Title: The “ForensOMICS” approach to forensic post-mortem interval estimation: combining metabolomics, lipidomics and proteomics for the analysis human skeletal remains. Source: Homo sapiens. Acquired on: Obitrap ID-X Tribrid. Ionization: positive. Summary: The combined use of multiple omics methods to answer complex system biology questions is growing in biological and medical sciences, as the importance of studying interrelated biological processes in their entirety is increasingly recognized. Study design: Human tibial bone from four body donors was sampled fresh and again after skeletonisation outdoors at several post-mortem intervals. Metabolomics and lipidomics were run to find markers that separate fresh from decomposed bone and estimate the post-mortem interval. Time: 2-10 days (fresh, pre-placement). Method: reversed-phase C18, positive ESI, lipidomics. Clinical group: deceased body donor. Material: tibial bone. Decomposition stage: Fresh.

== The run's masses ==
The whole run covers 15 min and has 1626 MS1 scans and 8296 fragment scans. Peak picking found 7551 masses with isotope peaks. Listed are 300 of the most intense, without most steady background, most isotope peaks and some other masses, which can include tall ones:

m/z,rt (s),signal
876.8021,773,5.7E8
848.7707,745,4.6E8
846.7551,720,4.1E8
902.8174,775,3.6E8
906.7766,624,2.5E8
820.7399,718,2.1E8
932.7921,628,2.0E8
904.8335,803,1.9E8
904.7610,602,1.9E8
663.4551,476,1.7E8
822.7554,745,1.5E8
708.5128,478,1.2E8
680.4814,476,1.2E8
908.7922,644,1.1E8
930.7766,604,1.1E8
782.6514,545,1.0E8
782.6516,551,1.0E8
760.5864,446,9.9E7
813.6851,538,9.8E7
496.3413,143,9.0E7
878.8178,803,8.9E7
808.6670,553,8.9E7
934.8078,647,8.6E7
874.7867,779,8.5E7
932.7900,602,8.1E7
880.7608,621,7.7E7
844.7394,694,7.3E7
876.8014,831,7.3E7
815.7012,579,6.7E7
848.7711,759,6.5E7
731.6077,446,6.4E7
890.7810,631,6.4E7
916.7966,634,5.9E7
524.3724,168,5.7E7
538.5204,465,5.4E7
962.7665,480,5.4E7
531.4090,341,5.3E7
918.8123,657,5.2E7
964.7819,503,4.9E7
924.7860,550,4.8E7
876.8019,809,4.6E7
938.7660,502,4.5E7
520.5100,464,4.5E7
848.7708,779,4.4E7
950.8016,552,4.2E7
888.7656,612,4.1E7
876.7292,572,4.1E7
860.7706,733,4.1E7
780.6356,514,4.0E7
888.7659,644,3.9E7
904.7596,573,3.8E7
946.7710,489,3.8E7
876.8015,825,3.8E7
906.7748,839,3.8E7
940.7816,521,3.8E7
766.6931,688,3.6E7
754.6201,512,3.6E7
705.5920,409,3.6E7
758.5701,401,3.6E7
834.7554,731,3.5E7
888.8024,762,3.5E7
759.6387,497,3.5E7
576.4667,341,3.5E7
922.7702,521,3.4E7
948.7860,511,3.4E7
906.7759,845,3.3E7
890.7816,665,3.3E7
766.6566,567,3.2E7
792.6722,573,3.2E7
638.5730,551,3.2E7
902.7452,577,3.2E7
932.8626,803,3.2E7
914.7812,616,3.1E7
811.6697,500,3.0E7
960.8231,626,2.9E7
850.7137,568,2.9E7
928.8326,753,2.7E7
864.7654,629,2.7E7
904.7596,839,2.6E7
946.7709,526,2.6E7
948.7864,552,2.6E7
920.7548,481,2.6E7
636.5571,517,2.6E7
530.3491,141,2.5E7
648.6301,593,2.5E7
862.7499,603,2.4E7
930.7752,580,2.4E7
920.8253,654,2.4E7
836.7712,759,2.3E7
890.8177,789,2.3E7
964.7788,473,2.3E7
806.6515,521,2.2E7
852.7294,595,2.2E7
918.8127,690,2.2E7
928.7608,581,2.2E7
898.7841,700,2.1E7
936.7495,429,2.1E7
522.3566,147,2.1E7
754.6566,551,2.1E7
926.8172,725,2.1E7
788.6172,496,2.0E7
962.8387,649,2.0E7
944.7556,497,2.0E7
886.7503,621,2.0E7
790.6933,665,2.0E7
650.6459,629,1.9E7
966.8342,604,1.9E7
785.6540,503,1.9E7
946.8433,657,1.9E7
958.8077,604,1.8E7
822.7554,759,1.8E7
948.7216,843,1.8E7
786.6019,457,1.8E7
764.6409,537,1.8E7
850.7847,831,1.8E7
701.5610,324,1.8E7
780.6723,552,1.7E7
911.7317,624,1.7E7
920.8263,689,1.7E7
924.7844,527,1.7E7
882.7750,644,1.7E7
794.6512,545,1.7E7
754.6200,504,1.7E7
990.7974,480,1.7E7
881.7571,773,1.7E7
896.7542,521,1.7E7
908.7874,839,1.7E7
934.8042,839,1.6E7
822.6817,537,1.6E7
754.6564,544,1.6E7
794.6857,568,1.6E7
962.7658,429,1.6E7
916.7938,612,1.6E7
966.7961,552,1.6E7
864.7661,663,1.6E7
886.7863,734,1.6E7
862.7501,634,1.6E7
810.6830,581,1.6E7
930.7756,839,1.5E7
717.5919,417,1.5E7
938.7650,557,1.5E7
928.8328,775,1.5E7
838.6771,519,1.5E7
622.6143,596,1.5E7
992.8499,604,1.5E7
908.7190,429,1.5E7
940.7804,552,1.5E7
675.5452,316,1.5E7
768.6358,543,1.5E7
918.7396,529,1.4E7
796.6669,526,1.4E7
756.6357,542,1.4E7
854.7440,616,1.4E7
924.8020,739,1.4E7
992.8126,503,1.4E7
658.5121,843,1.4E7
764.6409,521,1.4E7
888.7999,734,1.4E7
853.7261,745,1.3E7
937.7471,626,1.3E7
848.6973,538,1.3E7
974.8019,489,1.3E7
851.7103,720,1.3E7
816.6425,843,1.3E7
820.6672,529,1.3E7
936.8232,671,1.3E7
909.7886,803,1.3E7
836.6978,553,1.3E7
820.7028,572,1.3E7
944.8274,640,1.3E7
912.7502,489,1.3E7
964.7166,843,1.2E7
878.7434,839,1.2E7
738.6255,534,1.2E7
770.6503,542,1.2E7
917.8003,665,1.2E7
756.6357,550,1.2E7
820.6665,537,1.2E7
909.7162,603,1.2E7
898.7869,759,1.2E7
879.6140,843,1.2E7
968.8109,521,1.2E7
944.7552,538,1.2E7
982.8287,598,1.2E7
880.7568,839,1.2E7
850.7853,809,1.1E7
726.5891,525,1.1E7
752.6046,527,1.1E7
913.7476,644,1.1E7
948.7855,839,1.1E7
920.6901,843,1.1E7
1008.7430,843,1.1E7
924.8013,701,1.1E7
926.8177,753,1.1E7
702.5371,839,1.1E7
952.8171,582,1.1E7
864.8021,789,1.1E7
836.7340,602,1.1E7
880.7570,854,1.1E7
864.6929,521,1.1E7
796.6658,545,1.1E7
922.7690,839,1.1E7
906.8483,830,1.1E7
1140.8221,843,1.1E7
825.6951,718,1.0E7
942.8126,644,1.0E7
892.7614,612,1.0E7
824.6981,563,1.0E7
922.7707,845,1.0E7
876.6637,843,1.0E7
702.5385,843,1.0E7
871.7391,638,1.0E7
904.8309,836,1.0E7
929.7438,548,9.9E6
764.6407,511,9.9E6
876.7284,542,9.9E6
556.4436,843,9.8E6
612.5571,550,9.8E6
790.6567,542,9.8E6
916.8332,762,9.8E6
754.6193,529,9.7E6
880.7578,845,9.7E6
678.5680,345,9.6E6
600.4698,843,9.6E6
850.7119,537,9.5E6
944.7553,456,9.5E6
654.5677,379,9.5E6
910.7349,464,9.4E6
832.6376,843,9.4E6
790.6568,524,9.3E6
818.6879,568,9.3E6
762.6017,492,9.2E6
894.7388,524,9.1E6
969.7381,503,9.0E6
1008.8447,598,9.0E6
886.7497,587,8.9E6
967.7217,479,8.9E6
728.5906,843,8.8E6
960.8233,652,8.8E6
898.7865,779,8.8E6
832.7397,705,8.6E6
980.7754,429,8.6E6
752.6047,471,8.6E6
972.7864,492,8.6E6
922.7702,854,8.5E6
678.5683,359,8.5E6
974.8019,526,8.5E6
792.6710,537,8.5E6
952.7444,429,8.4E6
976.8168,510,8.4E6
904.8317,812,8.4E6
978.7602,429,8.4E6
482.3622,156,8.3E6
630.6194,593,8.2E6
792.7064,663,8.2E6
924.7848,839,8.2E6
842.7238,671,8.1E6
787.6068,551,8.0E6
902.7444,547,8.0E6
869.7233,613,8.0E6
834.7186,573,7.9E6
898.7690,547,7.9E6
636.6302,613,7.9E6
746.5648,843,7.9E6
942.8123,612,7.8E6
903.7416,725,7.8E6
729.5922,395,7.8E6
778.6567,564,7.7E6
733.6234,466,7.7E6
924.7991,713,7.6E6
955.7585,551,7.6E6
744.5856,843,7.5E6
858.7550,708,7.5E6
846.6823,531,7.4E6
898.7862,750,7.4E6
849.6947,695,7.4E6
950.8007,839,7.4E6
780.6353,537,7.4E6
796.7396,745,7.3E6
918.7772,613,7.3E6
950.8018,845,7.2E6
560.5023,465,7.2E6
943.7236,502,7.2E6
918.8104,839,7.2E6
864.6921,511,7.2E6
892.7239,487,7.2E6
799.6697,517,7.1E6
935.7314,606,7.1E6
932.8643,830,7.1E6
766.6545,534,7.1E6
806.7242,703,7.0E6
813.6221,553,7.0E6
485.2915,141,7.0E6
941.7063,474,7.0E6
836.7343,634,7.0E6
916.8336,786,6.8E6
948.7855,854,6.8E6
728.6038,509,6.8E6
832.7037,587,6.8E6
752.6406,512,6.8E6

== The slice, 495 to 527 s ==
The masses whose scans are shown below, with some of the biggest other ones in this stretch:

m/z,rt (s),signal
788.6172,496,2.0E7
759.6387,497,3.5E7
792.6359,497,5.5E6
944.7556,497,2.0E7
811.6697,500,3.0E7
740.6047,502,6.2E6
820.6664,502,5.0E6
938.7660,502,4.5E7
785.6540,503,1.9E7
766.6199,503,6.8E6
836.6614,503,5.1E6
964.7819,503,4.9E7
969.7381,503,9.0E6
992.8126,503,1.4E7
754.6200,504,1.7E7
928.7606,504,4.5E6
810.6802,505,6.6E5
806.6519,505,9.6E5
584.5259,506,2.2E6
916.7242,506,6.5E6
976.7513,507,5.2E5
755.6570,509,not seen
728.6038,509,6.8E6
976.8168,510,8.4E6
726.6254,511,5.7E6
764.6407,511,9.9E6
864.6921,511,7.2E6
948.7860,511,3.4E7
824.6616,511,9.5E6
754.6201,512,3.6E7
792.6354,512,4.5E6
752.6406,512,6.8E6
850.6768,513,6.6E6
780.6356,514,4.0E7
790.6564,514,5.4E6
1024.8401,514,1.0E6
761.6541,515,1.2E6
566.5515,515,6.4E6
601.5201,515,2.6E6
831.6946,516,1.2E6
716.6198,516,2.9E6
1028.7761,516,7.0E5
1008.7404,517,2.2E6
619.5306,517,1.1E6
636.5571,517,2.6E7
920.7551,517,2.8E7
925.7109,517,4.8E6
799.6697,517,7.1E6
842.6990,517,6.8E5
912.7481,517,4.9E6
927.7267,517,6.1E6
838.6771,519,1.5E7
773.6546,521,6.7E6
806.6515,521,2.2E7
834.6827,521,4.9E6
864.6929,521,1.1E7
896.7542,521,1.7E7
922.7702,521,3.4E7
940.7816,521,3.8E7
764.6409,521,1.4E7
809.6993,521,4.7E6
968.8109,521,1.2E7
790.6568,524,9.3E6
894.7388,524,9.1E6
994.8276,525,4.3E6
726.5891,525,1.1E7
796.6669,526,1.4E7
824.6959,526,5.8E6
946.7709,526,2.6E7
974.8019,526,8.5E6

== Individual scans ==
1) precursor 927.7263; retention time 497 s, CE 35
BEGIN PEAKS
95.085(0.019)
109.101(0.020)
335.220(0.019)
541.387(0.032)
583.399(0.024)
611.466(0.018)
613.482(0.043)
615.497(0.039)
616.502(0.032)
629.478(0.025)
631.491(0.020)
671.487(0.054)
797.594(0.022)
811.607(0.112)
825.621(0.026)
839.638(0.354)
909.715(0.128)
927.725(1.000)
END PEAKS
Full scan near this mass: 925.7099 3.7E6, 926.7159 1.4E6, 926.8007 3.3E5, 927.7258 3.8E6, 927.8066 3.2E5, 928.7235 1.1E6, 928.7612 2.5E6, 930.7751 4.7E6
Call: Likely formula C55H100O9 ([M+Na]+, ion C55H100NaO9+). Estimated probability 0.77.
Annotated peaks: 95.085 C7H11+; 109.101 C8H13+; 541.387 C32H54NaO5+; 583.399 C34H56NaO6+; 611.466 C37H64NaO5+; 671.487 C39H68NaO7+; 811.607 C48H84NaO8+; 825.621 C49H86NaO8+; 839.638 C50H88NaO8+ (loss of C5H12O); 909.715 C55H98NaO8+ (loss of H2O); 927.725 precursor

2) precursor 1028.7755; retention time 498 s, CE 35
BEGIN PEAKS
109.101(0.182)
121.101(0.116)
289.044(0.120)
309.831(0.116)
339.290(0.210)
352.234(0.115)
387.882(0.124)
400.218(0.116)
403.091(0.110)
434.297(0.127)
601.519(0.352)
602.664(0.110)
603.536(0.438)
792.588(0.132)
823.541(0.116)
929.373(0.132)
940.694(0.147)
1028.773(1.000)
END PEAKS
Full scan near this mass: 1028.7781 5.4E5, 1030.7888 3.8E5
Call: Fragments with one fitting formula: 109.101 C8H13+.

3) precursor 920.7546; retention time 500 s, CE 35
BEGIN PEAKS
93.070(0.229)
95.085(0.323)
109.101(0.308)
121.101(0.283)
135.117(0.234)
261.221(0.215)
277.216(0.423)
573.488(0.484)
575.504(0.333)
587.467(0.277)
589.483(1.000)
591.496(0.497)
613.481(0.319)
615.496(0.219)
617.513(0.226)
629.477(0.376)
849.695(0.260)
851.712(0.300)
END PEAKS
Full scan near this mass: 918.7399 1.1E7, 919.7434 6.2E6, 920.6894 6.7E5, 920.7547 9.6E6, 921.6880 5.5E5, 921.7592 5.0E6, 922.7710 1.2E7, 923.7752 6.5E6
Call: Best ion formula, uncertain: C55H102NO9+.
Annotated peaks: 93.070 C7H9+; 95.085 C7H11+; 109.101 C8H13+; 261.221 C18H29O+; 277.216 C18H29O2+; 573.488 C37H65O4+; 575.504 C37H67O4+; 587.467 C37H63O5+; 589.483 C37H65O5+; 591.496 C37H67O5+; 615.496 C39H67O5+; 617.513 C39H69O5+; 849.695 C55H93O6+

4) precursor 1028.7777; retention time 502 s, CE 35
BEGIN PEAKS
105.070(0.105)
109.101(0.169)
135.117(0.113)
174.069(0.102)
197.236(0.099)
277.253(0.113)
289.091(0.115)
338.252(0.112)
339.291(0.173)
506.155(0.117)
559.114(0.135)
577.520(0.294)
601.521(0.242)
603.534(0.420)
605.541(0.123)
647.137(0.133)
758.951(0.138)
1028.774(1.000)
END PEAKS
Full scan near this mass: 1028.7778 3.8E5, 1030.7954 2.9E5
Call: Fragments with one fitting formula: 109.101 C8H13+, 105.070 C8H9+.

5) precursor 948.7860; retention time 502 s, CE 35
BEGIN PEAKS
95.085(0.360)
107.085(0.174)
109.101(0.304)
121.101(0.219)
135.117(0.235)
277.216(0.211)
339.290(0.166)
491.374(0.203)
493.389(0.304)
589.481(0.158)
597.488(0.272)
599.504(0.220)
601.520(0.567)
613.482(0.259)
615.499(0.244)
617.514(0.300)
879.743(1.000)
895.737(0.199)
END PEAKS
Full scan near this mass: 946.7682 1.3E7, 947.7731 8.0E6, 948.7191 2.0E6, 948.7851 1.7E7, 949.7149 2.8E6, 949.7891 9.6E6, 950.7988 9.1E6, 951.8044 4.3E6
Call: Best ion formula, uncertain: C57H106NO9+. Estimated probability 0.69.
Annotated peaks: 95.085 C7H11+; 107.085 C8H11+; 109.101 C8H13+; 277.216 C18H29O2+; 339.290 C21H39O3+; 491.374 C30H51O5+; 493.389 C30H53O5+; 589.481 C37H65O5+; 599.504 C39H67O4+; 601.520 C39H69O4+; 615.499 C39H67O5+; 617.514 C39H69O5+; 895.737 C57H99O7+ (loss of 2 H2O + NH3)

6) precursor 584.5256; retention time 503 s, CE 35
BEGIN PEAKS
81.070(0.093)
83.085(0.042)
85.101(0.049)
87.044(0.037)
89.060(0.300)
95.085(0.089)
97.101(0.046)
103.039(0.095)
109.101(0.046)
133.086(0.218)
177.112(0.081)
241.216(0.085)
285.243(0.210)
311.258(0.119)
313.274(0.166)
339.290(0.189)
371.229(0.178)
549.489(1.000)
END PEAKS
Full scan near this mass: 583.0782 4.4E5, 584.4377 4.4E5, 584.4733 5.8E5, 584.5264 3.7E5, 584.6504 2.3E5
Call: Likely formula C35H66O5 ([M+NH4]+, ion C35H70NO5+). A better scan would help confirm this. Estimated probability 0.93. The spectrum may be mixed.
Annotated peaks: 81.070 C6H9+; 83.085 C6H11+; 85.101 C6H13+; 95.085 C7H11+; 97.101 C7H13+; 103.039 C4H7O3+; 109.101 C8H13+; 241.216 C15H29O2+; 285.243 C17H33O3+; 311.258 C19H35O3+; 313.274 C19H37O3+; 339.290 C21H39O3+; 549.489 C35H65O4+ (loss of H2O + NH3)

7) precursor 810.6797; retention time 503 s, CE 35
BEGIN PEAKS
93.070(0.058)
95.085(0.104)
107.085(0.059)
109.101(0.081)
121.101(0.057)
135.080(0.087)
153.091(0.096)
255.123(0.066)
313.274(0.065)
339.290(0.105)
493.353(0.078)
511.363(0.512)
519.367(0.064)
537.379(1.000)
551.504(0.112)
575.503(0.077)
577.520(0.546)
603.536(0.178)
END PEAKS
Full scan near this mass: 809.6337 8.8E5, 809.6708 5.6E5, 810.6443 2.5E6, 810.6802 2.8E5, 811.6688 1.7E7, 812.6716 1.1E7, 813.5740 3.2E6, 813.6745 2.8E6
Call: Best ion formula, uncertain: C48H92NO8+. Estimated probability 0.80. Likely class: Glycerolipids. The spectrum may be mixed.
Annotated peaks: 93.070 C7H9+; 95.085 C7H11+; 107.085 C8H11+; 109.101 C8H13+; 135.080 C9H11O+; 153.091 C9H13O2+; 255.123 C13H19O5+; 313.274 C19H37O3+; 339.290 C21H39O3+; 511.363 C29H51O7+; 551.504 C35H67O4+; 575.503 C37H67O4+; 577.520 C37H69O4+; 603.536 C39H71O4+

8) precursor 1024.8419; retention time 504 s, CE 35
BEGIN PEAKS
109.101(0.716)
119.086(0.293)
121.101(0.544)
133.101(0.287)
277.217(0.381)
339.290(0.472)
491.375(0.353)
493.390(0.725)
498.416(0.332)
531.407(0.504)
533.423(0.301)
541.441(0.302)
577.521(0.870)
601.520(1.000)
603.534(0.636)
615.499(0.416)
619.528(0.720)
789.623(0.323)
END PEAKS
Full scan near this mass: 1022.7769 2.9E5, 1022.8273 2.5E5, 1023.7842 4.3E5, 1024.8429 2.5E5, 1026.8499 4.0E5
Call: Fragments with one fitting formula: 119.086 C9H11+, 109.101 C8H13+.

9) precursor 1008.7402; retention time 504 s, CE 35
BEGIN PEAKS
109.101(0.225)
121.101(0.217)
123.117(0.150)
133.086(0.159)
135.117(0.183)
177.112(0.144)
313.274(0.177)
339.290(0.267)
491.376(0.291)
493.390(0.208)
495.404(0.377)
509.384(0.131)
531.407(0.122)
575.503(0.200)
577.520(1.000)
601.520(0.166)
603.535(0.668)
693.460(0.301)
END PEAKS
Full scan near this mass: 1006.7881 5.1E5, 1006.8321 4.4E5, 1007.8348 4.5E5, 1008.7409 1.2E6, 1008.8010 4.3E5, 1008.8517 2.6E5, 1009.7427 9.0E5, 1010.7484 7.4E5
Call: Fragments with one fitting formula: 123.117 C9H15+, 109.101 C8H13+.

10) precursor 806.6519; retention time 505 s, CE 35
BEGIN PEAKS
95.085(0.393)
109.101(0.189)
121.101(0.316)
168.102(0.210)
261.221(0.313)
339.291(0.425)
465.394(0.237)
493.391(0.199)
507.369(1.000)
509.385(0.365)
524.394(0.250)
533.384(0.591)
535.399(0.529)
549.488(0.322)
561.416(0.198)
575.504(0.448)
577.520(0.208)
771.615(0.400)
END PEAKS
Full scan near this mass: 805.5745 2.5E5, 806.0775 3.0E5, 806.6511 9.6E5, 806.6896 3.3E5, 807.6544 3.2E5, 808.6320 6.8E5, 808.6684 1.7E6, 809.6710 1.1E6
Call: Best ion formula, uncertain: C48H88NO8+. Estimated probability 0.85.
Annotated peaks: 95.085 C7H11+; 109.101 C8H13+; 168.102 C9H14NO2+; 261.221 C18H29O+; 339.291 C21H39O3+; 465.394 C29H53O4+; 507.369 C30H51O6+; 509.385 C30H53O6+; 524.394 C30H54NO6+; 533.384 C32H53O6+; 535.399 C32H55O6+; 549.488 C35H65O4+; 561.416 C34H57O6+; 575.504 C37H67O4+; 577.520 C37H69O4+; 771.615 C48H83O7+ (loss of H2O + NH3)

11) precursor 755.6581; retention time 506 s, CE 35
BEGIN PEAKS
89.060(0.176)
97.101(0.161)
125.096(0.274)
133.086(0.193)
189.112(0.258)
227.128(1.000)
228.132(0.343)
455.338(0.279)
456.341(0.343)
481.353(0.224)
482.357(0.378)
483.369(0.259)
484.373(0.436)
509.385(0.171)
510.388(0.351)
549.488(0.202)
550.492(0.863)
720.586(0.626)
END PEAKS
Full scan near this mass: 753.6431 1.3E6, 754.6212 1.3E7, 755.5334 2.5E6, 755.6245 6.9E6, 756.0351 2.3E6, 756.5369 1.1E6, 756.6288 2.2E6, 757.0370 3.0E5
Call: Fragments with one fitting formula: 125.096 C8H13O+, 97.101 C7H13+, 89.060 C4H9O2+.

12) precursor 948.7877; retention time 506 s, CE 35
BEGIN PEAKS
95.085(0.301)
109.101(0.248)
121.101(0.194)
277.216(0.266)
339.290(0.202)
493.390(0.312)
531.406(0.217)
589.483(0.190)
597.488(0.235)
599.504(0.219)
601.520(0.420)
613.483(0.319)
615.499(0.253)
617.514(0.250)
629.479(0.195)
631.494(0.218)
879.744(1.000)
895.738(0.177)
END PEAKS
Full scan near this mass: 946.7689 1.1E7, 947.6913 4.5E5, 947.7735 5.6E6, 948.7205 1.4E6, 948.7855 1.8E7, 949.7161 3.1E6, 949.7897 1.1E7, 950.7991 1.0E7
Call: Best ion formula, uncertain: C57H106NO9+. Estimated probability 0.69.
Annotated peaks: 95.085 C7H11+; 109.101 C8H13+; 277.216 C18H29O2+; 339.290 C21H39O3+; 493.390 C30H53O5+; 531.406 C33H55O5+; 589.483 C37H65O5+; 599.504 C39H67O4+; 601.520 C39H69O4+; 615.499 C39H67O5+; 617.514 C39H69O5+; 631.494 C39H67O6+; 895.738 C57H99O7+ (loss of 2 H2O + NH3)

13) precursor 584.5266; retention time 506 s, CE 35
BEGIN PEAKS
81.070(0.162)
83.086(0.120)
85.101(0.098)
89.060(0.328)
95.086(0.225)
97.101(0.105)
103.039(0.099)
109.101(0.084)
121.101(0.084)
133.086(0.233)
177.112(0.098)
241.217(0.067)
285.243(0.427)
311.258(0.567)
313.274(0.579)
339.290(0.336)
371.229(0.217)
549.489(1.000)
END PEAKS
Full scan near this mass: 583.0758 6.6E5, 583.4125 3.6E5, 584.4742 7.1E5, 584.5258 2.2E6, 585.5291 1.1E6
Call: Fragments are those of a diacylglycerol. Mass fits DG 32:1, C35H66O5, as [M+NH4]+.
Annotated peaks: 81.070 C6H9+; 83.086 C6H11+; 85.101 C6H13+; 95.086 C7H11+; 97.101 C7H13+; 103.039 C4H7O3+; 109.101 C8H13+; 241.217 C15H29O2+; 285.243 C17H33O3+; 311.258 C19H35O3+; 313.274 C19H37O3+; 339.290 C21H39O3+; 549.489 C35H65O4+ (loss of H2O + NH3)

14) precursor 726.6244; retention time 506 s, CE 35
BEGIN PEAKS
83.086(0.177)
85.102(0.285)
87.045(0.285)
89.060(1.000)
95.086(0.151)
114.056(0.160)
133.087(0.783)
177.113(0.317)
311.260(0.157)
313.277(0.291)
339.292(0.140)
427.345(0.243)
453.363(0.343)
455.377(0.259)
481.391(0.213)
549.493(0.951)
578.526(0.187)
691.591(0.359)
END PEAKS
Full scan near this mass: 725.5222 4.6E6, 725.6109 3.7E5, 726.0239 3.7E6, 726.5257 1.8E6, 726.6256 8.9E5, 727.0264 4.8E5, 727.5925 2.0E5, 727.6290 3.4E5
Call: Best ion formula, uncertain: C43H84NO7+. The spectrum may be mixed.

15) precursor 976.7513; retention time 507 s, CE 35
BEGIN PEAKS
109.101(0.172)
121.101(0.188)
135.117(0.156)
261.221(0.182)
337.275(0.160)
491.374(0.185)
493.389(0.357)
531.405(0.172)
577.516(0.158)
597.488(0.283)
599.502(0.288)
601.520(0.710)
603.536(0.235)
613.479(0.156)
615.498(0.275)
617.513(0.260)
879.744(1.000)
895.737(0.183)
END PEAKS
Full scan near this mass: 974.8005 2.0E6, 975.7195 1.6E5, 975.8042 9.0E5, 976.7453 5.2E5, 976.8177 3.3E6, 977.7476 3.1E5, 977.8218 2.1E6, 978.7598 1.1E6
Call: Fragments with one fitting formula: 109.101 C8H13+. The spectrum may be mixed.

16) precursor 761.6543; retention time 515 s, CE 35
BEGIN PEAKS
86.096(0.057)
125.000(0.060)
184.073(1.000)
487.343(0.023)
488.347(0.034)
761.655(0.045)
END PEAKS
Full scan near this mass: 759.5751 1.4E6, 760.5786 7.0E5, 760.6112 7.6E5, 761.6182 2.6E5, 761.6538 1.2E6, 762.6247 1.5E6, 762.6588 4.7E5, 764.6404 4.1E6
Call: sphingomyelin; SM 38:0;O2; C43H89N2O6P; [M+H]+.
Annotated peaks: 86.096 C5H12N+; 125.000 C2H6O4P+; 184.073 C5H15NO4P+; 761.655 precursor

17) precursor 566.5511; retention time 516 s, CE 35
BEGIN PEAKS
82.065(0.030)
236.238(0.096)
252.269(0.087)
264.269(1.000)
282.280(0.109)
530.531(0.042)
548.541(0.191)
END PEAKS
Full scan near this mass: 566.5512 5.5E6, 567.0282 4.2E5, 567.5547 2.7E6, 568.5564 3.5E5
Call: The fragments point to ceramide: Cer 18:1;O2/18:0, C36H71NO3, [M+H]+.
Annotated peaks: 236.238 C16H30N+; 252.269 C17H34N+; 264.269 C18H34N+; 282.280 C18H36NO+; 530.531 C36H68NO+ (loss of 2 H2O); 548.541 C36H70NO2+ (loss of H2O)

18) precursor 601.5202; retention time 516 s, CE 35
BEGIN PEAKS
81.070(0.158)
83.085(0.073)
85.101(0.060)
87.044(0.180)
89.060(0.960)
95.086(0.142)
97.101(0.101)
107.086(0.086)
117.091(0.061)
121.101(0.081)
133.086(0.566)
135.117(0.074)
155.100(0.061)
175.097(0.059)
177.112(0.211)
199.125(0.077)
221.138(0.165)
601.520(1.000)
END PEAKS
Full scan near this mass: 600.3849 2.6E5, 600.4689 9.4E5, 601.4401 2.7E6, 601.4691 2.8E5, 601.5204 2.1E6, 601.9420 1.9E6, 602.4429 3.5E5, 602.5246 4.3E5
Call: This mass peaks at the same time as that of scan 5, whose fragments include this mass, so it may be a piece formed before the scan. Without that clue: Ion formula C39H69O4+; adduct and structure open. Another ion of the same compound would help confirm this. Estimated probability 0.93.
Annotated peaks: 81.070 C6H9+; 83.085 C6H11+; 85.101 C6H13+; 87.044 C4H7O2+; 95.086 C7H11+; 97.101 C7H13+; 107.086 C8H11+; 117.091 C6H13O2+; 175.097 C8H15O4+; 601.520 precursor

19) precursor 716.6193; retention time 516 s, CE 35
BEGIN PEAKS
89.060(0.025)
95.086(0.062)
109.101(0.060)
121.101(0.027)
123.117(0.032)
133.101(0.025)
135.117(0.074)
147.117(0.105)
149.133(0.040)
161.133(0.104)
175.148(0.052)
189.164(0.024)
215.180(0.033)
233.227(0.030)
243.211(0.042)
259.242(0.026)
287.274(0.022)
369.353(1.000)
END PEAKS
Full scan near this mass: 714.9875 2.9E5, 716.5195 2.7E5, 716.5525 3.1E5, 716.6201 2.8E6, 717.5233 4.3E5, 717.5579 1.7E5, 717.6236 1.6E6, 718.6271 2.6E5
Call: Formula only (level 4): C45H78O5, [M+NH4]+.
Annotated peaks: 95.086 C7H11+; 109.101 C8H13+; 147.117 C11H15+; 149.133 C11H17+; 161.133 C12H17+; 175.148 C13H19+; 243.211 C18H27+; 369.353 C27H45+

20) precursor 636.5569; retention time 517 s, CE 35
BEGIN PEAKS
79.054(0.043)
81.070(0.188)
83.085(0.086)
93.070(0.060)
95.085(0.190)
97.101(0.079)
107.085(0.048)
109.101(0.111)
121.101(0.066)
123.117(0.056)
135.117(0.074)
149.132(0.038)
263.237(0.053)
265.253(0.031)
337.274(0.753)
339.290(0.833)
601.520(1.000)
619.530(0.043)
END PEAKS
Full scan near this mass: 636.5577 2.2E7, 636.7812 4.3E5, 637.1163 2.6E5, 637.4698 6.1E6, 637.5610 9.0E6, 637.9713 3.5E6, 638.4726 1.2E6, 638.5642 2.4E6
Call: Lipid: DG 18:1_18:2 (C39H70O5, [M+NH4]+).
Annotated peaks: 79.054 C6H7+; 81.070 C6H9+; 83.085 C6H11+; 93.070 C7H9+; 95.085 C7H11+; 97.101 C7H13+; 107.085 C8H11+; 109.101 C8H13+; 123.117 C9H15+; 263.237 C18H31O+; 337.274 C21H37O3+; 339.290 C21H39O3+; 601.520 C39H69O4+ (loss of H2O + NH3); 619.530 C39H71O5+ (loss of NH3)

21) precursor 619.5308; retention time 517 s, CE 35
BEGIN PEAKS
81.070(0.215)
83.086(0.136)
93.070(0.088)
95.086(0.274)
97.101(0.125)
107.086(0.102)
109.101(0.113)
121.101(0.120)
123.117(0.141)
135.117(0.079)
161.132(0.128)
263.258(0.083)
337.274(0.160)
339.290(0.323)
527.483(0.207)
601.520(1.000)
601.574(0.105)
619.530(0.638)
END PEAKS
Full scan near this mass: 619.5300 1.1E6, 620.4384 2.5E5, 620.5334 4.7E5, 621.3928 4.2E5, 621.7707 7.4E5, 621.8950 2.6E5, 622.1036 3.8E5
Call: Elutes with scan 20, and the two masses fit one molecule, C39H70O5, as [M+NH4]+ there and [M+H]+ here. That would make the ion C39H71O5+.
Annotated peaks: 81.070 C6H9+; 83.086 C6H11+; 93.070 C7H9+; 95.086 C7H11+; 97.101 C7H13+; 107.086 C8H11+; 109.101 C8H13+; 123.117 C9H15+; 161.132 C12H17+; 337.274 C21H37O3+; 339.290 C21H39O3+; 527.483 C36H63O2+ (loss of C3H8O3); 601.520 C39H69O4+ (loss of H2O); 619.530 precursor

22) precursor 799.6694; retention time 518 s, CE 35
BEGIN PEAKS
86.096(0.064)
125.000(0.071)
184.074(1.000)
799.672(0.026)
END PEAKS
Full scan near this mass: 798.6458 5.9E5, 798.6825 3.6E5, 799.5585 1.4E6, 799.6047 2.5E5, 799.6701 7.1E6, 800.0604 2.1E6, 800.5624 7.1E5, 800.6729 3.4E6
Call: SM 41:2;O2, C46H91N2O6P, [M+H]+; sphingomyelin by its class-specific fragments.
Annotated peaks: 86.096 C5H12N+; 125.000 C2H6O4P+; 184.074 C5H15NO4P+; 799.672 precursor

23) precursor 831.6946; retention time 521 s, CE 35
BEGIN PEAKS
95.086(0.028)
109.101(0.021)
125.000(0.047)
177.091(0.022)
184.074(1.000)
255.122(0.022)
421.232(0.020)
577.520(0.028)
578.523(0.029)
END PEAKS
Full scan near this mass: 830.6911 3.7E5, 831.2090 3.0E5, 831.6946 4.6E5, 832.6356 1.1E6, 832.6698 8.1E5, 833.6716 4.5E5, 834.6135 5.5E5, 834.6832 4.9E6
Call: Likely formula C47H95N2O7P ([M+H]+, ion C47H96N2O7P+). A better scan would help confirm this. Estimated probability 0.77.
Annotated peaks: 125.000 C2H6O4P+; 184.074 C5H15NO4P+

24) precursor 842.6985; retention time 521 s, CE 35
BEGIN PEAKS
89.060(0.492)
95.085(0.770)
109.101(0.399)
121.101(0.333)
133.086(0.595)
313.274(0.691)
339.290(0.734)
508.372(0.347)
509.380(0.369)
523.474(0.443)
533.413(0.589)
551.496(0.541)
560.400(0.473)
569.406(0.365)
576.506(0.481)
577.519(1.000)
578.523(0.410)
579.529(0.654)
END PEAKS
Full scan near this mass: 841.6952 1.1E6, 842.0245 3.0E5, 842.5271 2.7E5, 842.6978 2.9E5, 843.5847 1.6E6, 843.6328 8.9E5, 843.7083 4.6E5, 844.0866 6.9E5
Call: Fragments with one fitting formula: 109.101 C8H13+, 95.085 C7H11+, 89.060 C4H9O2+. The spectrum may be mixed.

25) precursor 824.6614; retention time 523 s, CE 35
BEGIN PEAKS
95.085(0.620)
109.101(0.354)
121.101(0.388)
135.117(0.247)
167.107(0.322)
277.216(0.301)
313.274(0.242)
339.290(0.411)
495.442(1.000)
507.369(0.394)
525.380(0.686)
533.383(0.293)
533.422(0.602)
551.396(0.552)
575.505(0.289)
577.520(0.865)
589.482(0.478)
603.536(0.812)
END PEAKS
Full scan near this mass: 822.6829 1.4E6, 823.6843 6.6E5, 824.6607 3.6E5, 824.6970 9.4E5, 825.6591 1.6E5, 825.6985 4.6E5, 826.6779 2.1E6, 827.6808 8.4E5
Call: Best ion formula, uncertain: C48H90NO9+. Another ion of the same compound would help confirm this. Estimated probability 0.64. The spectrum may be mixed.
Annotated peaks: 95.085 C7H11+; 109.101 C8H13+; 167.107 C10H15O2+; 277.216 C18H29O2+; 313.274 C19H37O3+; 339.290 C21H39O3+; 495.442 C31H59O4+; 507.369 C30H51O6+; 525.380 C30H53O7+; 533.422 C33H57O5+; 551.396 C32H55O7+; 575.505 C37H67O4+; 577.520 C37H69O4+; 589.482 C37H65O5+; 603.536 C39H71O4+

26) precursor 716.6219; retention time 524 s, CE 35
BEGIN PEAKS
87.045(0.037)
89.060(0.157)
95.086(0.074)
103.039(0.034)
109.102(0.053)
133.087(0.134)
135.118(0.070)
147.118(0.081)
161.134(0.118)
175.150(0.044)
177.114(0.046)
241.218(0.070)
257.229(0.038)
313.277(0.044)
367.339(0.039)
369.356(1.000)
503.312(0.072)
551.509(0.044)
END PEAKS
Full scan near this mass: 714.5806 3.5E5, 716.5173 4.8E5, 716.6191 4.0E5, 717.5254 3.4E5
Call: Fragments with one fitting formula: 95.086 C7H11+, 89.060 C4H9O2+. The spectrum may be mixed.

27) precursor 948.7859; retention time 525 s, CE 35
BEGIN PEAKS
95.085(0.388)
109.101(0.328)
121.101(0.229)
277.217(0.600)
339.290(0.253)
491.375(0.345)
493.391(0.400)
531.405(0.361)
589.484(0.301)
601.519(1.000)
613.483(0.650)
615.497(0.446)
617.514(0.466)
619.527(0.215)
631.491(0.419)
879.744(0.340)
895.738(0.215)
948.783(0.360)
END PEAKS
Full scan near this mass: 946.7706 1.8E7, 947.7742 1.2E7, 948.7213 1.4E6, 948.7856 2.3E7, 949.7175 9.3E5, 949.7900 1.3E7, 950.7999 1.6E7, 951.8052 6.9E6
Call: Best ion formula, uncertain: C57H106NO9+. Estimated probability 0.69.
Annotated peaks: 95.085 C7H11+; 109.101 C8H13+; 277.217 C18H29O2+; 339.290 C21H39O3+; 491.375 C30H51O5+; 531.405 C33H55O5+; 589.484 C37H65O5+; 601.519 C39H69O4+; 615.497 C39H67O5+; 617.514 C39H69O5+; 619.527 C39H71O5+; 631.491 C39H67O6+; 895.738 C57H99O7+ (loss of 2 H2O + NH3); 948.783 precursor

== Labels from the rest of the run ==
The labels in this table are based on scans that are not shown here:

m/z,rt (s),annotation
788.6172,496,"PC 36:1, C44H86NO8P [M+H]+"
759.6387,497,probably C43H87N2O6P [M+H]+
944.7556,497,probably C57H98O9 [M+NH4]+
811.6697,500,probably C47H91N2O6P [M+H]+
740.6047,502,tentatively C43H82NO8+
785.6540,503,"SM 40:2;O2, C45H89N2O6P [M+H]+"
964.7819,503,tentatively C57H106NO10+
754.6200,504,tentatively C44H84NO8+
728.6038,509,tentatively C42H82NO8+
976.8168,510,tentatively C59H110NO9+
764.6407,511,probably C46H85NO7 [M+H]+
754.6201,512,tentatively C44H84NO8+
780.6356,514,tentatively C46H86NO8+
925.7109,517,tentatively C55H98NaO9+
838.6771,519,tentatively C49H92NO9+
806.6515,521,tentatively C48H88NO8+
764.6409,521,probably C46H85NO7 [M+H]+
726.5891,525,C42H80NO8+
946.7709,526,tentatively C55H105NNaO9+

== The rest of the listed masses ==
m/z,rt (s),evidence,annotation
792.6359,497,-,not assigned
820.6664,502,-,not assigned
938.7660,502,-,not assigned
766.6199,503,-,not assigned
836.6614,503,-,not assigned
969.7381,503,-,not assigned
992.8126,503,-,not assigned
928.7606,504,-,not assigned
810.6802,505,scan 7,tentatively C48H92NO8+ (the spectrum may be mixed)
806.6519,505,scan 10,tentatively C48H88NO8+
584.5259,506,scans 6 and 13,"DG 32:1, C35H66O5 [M+NH4]+"
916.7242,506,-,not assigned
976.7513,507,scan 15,not assigned
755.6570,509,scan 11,not assigned
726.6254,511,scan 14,tentatively C43H84NO7+ (the spectrum may be mixed)
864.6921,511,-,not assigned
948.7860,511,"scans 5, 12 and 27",tentatively C57H106NO9+
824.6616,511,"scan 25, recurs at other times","tentatively C48H90NO9+ (the spectrum may be mixed) (perhaps background, or a peak's tail)"
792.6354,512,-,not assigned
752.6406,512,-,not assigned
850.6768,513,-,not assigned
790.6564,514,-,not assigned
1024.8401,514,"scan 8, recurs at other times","not assigned (perhaps background, or a peak's tail)"
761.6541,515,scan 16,"SM 38:0;O2, C43H89N2O6P [M+H]+"
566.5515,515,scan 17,"Cer 18:1;O2/18:0, C36H71NO3 [M+H]+"
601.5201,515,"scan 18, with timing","C39H69O4+, probably an in-source fragment of the molecule that gives 948.7860 (tentatively C57H106NO9+)"
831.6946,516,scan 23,probably C47H95N2O7P [M+H]+
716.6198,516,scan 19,probably C45H78O5 [M+NH4]+
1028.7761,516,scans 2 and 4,not assigned
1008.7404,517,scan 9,not assigned
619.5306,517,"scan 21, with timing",probably [M+H]+ of the molecule that gives 636.5571 (DG 18:1_18:2)
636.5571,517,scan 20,"DG 18:1_18:2, C39H70O5 [M+NH4]+"
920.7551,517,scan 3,tentatively C55H102NO9+
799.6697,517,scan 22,"SM 41:2;O2, C46H91N2O6P [M+H]+"
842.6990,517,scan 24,not assigned
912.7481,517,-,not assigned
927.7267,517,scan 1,probably C55H100O9 [M+Na]+
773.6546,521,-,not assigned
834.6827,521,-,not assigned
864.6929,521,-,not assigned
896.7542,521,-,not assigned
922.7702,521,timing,probably [M+NH4]+ of the molecule that gives 927.7267 (C55H100O9)
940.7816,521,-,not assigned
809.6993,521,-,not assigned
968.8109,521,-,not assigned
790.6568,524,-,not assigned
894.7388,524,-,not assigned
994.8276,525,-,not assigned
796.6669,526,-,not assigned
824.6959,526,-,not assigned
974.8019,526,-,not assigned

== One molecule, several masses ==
- At 517 s, 2 masses probably come from one molecule, DG 18:1_18:2 (C39H70O5): 636.5571 [M+NH4]+ and 619.5306 [M+H]+.
- At 517 s, 2 masses probably come from one molecule, C55H100O9: 927.7267 [M+Na]+ and 922.7702 [M+NH4]+.